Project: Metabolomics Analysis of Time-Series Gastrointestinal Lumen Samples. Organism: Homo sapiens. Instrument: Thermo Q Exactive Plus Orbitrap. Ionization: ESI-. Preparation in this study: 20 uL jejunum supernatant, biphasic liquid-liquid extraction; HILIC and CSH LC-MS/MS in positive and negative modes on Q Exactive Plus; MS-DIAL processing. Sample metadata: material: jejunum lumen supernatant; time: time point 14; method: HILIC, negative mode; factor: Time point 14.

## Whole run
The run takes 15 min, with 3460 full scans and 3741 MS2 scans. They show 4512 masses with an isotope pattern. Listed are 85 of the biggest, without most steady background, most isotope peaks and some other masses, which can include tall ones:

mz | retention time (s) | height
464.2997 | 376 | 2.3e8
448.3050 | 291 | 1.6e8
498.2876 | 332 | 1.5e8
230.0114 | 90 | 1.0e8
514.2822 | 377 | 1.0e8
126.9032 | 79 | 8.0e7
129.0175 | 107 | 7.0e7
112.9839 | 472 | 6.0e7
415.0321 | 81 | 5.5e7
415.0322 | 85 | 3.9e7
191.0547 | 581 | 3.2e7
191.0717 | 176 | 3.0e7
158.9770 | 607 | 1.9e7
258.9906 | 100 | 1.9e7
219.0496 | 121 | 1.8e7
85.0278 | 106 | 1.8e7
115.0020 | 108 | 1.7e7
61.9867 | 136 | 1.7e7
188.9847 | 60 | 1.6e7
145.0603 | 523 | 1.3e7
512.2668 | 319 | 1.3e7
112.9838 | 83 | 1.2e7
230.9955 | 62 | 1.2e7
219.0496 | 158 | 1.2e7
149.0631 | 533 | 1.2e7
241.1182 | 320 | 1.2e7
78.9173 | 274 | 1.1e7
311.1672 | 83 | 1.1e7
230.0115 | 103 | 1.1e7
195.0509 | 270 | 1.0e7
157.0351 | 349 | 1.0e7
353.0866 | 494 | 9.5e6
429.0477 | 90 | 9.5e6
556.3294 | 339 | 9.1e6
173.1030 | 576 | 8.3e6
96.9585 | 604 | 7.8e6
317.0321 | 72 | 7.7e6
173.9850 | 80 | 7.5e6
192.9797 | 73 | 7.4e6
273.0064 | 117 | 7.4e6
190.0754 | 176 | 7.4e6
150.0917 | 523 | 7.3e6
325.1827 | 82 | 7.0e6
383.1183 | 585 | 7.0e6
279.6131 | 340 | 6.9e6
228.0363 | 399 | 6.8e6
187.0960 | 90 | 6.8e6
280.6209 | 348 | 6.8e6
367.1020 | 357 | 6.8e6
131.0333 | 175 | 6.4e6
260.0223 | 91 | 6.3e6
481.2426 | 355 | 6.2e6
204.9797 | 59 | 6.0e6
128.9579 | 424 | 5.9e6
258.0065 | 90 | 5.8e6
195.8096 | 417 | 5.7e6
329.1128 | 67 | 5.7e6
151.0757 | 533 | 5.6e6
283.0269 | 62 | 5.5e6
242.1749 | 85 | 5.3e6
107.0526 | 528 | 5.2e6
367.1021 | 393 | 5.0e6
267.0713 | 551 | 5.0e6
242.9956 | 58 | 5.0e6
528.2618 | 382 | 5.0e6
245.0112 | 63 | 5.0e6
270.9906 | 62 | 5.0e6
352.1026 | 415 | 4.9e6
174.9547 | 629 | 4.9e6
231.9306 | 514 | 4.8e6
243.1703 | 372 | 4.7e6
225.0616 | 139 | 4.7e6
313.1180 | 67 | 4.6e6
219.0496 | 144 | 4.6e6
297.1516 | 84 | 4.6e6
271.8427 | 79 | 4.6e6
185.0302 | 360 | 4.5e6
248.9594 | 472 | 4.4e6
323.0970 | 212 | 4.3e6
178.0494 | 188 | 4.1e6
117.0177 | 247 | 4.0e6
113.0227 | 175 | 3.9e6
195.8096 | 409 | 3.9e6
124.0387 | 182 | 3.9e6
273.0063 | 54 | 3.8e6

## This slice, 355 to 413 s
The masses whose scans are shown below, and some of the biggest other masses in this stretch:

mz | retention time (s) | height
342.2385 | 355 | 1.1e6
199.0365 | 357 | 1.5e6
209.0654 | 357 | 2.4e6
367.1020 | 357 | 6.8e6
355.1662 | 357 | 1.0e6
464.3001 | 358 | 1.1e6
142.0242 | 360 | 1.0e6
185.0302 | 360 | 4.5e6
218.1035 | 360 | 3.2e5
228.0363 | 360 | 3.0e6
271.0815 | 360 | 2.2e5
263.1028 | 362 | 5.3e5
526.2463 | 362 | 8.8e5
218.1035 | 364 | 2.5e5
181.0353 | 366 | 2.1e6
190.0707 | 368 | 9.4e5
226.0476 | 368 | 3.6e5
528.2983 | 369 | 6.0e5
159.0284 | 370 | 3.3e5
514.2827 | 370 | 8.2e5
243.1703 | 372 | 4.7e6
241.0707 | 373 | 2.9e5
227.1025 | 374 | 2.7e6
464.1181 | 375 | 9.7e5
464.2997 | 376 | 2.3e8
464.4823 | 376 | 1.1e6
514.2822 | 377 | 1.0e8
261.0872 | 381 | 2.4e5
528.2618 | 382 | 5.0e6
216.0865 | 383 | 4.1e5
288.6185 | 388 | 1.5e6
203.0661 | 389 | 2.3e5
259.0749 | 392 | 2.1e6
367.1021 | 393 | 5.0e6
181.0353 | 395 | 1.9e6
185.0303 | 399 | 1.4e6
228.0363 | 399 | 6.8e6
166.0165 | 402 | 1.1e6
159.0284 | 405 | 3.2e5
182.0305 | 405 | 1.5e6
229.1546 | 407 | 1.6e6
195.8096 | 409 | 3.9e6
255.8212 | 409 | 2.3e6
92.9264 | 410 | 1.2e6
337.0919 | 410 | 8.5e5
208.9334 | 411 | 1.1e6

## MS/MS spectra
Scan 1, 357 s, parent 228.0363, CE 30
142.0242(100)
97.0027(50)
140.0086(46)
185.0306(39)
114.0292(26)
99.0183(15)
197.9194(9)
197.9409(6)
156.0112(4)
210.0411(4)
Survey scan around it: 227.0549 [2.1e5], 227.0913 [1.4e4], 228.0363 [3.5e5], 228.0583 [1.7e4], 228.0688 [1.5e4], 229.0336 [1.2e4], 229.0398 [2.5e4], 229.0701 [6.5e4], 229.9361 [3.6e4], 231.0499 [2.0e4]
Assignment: Best ion formula, uncertain: C6H6N5O5-. Confidence 0.71.

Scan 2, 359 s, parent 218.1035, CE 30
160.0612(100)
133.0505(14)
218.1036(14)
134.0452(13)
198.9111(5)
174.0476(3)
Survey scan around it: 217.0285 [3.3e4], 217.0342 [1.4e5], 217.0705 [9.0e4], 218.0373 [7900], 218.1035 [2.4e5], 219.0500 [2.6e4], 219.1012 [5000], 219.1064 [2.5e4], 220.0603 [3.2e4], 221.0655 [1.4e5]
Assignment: Likely formula C10H13N5O ([M-H]-, ion C10H12N5O-). Confidence 0.97.

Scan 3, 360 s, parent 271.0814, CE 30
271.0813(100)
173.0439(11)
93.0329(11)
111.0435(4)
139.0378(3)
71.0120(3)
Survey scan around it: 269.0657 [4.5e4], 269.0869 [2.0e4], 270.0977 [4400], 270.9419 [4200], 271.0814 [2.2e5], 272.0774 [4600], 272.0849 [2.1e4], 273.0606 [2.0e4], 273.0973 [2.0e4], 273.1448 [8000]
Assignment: Composition C12H15O7-; not identified further. This scan alone may not settle the call. Confidence 0.96.

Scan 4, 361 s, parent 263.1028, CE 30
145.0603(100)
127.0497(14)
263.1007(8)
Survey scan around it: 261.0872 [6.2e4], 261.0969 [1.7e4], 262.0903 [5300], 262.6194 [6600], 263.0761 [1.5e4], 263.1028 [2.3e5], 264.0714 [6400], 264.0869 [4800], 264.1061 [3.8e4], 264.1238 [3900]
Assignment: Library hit: Phenylacetylglutamine; C13H16N2O4; [M-H]-; NC(=O)CCC(NC(=O)Cc1ccccc1)C(=O)O. A positional isomer or stereoisomer could give the same spectrum. (Carboxylic acids and derivatives)

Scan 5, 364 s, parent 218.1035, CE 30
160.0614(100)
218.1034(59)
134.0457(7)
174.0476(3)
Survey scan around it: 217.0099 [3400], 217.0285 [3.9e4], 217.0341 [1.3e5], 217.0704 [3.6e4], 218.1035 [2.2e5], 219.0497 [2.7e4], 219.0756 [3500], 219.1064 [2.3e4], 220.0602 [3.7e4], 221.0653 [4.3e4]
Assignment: Assigned ions: 160.0614 C7H6N5-, 134.0457 C5H4N5-. Likely formula C10H13N5O ([M-H]-, ion C10H12N5O-). Confidence 0.97.

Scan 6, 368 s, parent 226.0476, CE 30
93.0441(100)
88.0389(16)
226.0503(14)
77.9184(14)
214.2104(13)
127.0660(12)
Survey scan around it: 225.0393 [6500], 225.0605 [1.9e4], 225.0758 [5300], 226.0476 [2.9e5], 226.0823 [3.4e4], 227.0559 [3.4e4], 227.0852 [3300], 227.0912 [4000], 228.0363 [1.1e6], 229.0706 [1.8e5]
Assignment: Small ions: 93.0441 C5H5N2-, 88.0389 C3H6NO2-.

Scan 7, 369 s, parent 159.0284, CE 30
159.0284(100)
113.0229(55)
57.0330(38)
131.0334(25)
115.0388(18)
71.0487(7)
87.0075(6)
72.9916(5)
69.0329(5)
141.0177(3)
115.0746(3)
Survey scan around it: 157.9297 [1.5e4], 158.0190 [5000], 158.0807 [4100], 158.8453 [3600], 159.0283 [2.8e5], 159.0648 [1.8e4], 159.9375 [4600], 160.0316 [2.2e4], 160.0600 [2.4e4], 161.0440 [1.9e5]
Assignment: Fragment formulas: 131.0334 C5H7O4-, 113.0229 C5H5O3-, 57.0330 C3H5O-. Composition C6H7O5-; not identified further. Confidence 1.00.

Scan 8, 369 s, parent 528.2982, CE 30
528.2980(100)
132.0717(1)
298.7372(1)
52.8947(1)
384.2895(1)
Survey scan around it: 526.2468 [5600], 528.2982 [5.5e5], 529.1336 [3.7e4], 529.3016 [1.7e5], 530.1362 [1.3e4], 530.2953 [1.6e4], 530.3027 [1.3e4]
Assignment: Best ion formula, uncertain: C27H46NO7S-.

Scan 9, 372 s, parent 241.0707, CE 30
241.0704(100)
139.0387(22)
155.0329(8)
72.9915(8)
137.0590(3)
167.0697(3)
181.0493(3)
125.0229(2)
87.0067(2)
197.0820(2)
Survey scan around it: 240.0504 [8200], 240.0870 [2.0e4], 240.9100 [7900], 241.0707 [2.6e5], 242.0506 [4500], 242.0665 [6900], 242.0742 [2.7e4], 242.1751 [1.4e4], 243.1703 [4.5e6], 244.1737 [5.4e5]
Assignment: Fragments: 181.0493 C9H9O4-, 167.0697 C9H11O3-, 155.0329 C7H7O4-, 139.0387 C7H7O3-, 137.0590 C8H9O2-, 72.9915 C2HO3-. Composition C11H13O6-; not identified further. Confidence 0.98.

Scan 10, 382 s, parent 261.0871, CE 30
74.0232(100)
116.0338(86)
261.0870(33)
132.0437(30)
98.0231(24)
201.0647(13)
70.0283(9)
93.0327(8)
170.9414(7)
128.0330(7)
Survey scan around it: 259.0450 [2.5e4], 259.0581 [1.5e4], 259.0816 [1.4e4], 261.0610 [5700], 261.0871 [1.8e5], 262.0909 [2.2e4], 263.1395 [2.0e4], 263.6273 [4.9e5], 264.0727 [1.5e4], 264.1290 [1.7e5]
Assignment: Assigned product ions: 201.0647 C11H9N2O2-, 132.0437 C8H6NO-, 116.0338 C4H6NO3-, 98.0231 C4H4NO2-, 74.0232 C2H4NO2-, 70.0283 C3H4NO-. Composition C13H13N2O4-; not identified further. Confidence 1.00.

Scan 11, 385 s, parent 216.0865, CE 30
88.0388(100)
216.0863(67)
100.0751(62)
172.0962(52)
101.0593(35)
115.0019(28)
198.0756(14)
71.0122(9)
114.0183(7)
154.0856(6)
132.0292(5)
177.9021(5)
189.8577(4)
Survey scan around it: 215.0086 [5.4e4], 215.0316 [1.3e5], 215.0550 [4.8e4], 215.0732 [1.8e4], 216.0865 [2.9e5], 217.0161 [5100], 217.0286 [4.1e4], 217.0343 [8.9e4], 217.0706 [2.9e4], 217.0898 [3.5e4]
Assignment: Composition C9H14NO5-; not identified further. Confidence 1.00. Class: Carboxylic acids and derivatives.

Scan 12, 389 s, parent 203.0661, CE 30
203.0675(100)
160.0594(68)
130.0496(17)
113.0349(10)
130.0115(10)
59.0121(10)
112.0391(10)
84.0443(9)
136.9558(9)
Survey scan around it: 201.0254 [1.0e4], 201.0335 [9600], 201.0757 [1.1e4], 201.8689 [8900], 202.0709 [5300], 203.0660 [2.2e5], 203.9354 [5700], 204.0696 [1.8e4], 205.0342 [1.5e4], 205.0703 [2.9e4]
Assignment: Ranked ion formulas (unconfirmed): C7H11N2O5-, score 0.87. If right, neutral C7H12N2O5, [M-H]-. Under C7H11N2O5-: peaks explained: 160.0594 C6H10NO4-, 130.0496 C5H8NO3-, 113.0349 C4H5N2O2-, 112.0391 C5H6NO2-, 84.0443 C4H6NO-. Mass differences fit HNCO to 160.0594.

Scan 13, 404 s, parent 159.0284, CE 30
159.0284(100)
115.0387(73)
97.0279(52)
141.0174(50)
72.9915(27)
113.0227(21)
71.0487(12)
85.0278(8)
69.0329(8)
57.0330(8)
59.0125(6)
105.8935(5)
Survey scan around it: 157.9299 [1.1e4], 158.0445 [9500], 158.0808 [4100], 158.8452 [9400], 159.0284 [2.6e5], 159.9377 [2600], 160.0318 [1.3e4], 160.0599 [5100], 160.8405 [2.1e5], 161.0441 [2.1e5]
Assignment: Assigned ions: 115.0387 C5H7O3-, 97.0279 C5H5O2-. Composition C6H7O5-; not identified further. Confidence 1.00.

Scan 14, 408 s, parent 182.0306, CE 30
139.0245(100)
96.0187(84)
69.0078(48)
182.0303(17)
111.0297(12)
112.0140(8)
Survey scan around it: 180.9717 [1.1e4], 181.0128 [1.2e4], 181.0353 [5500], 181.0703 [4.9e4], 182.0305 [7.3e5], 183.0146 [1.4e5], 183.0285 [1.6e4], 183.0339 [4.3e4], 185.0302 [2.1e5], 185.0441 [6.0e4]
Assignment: Likely formula C5H5N5O3 ([M-H]-, ion C5H4N5O3-). Confidence 0.99.
Possible structures for C5H5N5O3 [M-H]- (probability): Spiroiminodihydantoin, NC1=NC2(NC(=O)NC2=O)C(=O)N1: 21%; 5-amino-3,7-dihydropurine-2,6,8-trione, NC12NC(=O)N=C1NC(=O)NC2=O: 9%; 2-amino-4-hydroxy-1,9-dihydropurine-6,8-dione, NC1=NC2(O)NC(=O)N=C2C(=O)N1: 6%; not listed: 64%

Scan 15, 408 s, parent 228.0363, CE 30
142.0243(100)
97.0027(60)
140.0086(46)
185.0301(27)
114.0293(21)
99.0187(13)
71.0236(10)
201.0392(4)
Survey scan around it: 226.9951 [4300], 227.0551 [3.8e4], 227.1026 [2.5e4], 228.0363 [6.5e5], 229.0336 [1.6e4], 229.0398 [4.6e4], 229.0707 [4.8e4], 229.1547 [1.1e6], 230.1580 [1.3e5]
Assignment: Fragments: 142.0243 C4H4N3O3-, 97.0027 C3HN2O2-. Best ion formula, uncertain: C6H6N5O5-. Confidence 0.71.

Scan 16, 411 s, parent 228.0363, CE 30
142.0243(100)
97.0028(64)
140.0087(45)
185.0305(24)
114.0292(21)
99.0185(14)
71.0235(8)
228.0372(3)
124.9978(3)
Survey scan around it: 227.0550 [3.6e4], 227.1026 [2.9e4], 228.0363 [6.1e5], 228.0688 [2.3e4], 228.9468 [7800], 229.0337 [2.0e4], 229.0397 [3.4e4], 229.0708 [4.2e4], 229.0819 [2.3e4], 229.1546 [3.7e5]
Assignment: Best ion formula, uncertain: C6H6N5O5-. Confidence 0.71.

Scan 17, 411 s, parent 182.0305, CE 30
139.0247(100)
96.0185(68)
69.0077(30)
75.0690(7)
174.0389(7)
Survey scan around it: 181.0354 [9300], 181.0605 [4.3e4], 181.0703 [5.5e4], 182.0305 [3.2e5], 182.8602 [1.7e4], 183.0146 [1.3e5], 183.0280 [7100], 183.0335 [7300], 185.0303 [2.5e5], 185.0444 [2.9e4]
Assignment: Likely formula C5H5N5O3 ([M-H]-, ion C5H4N5O3-). Confidence 0.98.
Possible structures for C5H5N5O3 [M-H]- (probability): Spiroiminodihydantoin, NC1=NC2(NC(=O)NC2=O)C(=O)N1: 21%; 5-amino-3,7-dihydropurine-2,6,8-trione, NC12NC(=O)N=C1NC(=O)NC2=O: 9%; 2-amino-4-hydroxy-1,9-dihydropurine-6,8-dione, NC1=NC2(O)NC(=O)N=C2C(=O)N1: 6%; not listed: 64%

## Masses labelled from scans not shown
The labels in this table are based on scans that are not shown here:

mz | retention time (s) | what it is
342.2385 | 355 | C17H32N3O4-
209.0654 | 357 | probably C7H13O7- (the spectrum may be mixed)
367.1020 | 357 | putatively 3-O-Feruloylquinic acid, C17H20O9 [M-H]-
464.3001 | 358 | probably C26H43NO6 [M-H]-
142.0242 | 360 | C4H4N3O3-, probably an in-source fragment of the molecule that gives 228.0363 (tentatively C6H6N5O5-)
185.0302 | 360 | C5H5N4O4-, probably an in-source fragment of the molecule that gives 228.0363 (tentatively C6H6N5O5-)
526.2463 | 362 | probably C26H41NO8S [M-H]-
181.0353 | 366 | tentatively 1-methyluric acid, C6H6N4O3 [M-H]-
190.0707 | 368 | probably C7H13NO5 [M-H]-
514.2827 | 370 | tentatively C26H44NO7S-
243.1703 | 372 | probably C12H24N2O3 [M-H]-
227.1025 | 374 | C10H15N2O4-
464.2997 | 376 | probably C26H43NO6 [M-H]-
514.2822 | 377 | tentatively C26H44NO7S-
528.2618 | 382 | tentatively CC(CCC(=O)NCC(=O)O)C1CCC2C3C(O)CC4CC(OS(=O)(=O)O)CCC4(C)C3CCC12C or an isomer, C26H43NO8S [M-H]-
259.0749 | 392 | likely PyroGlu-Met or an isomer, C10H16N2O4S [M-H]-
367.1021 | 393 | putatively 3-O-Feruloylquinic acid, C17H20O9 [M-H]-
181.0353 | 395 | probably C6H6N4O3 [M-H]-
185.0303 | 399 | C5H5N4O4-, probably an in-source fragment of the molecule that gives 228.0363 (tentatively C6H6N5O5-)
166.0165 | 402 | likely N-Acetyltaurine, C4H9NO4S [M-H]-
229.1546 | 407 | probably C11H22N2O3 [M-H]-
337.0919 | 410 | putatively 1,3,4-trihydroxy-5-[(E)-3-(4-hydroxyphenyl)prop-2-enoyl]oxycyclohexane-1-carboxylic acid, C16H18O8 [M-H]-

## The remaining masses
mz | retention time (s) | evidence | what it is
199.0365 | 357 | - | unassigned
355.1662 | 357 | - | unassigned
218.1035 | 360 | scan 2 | probably C10H13N5O [M-H]-
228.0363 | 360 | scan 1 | tentatively C6H6N5O5-
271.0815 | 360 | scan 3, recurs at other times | probably C12H15O7- (perhaps background, or a peak's tail)
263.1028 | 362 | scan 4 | putatively Phenylacetylglutamine, C13H16N2O4 [M-H]-
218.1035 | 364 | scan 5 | probably C10H13N5O [M-H]-
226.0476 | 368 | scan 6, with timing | probably [M+Cl]- of the molecule that gives 190.0707 (C7H13NO5)
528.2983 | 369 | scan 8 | tentatively C27H46NO7S-
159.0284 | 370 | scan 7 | C6H7O5-
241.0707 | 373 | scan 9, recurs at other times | C11H13O6- (perhaps background, or a peak's tail)
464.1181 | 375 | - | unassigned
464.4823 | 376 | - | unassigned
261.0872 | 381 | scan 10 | C13H13N2O4-
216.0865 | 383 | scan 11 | C9H14NO5-
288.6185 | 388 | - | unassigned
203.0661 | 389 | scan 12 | unassigned
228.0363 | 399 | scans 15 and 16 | tentatively C6H6N5O5-
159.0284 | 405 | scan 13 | C6H7O5-
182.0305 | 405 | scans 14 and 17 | probably C5H5N5O3 [M-H]-
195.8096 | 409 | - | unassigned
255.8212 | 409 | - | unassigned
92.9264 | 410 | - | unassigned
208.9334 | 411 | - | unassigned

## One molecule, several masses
- At 368 s, 2 masses probably come from one molecule, C7H13NO5: 190.0707 [M-H]- and 226.0476 [M+Cl]-.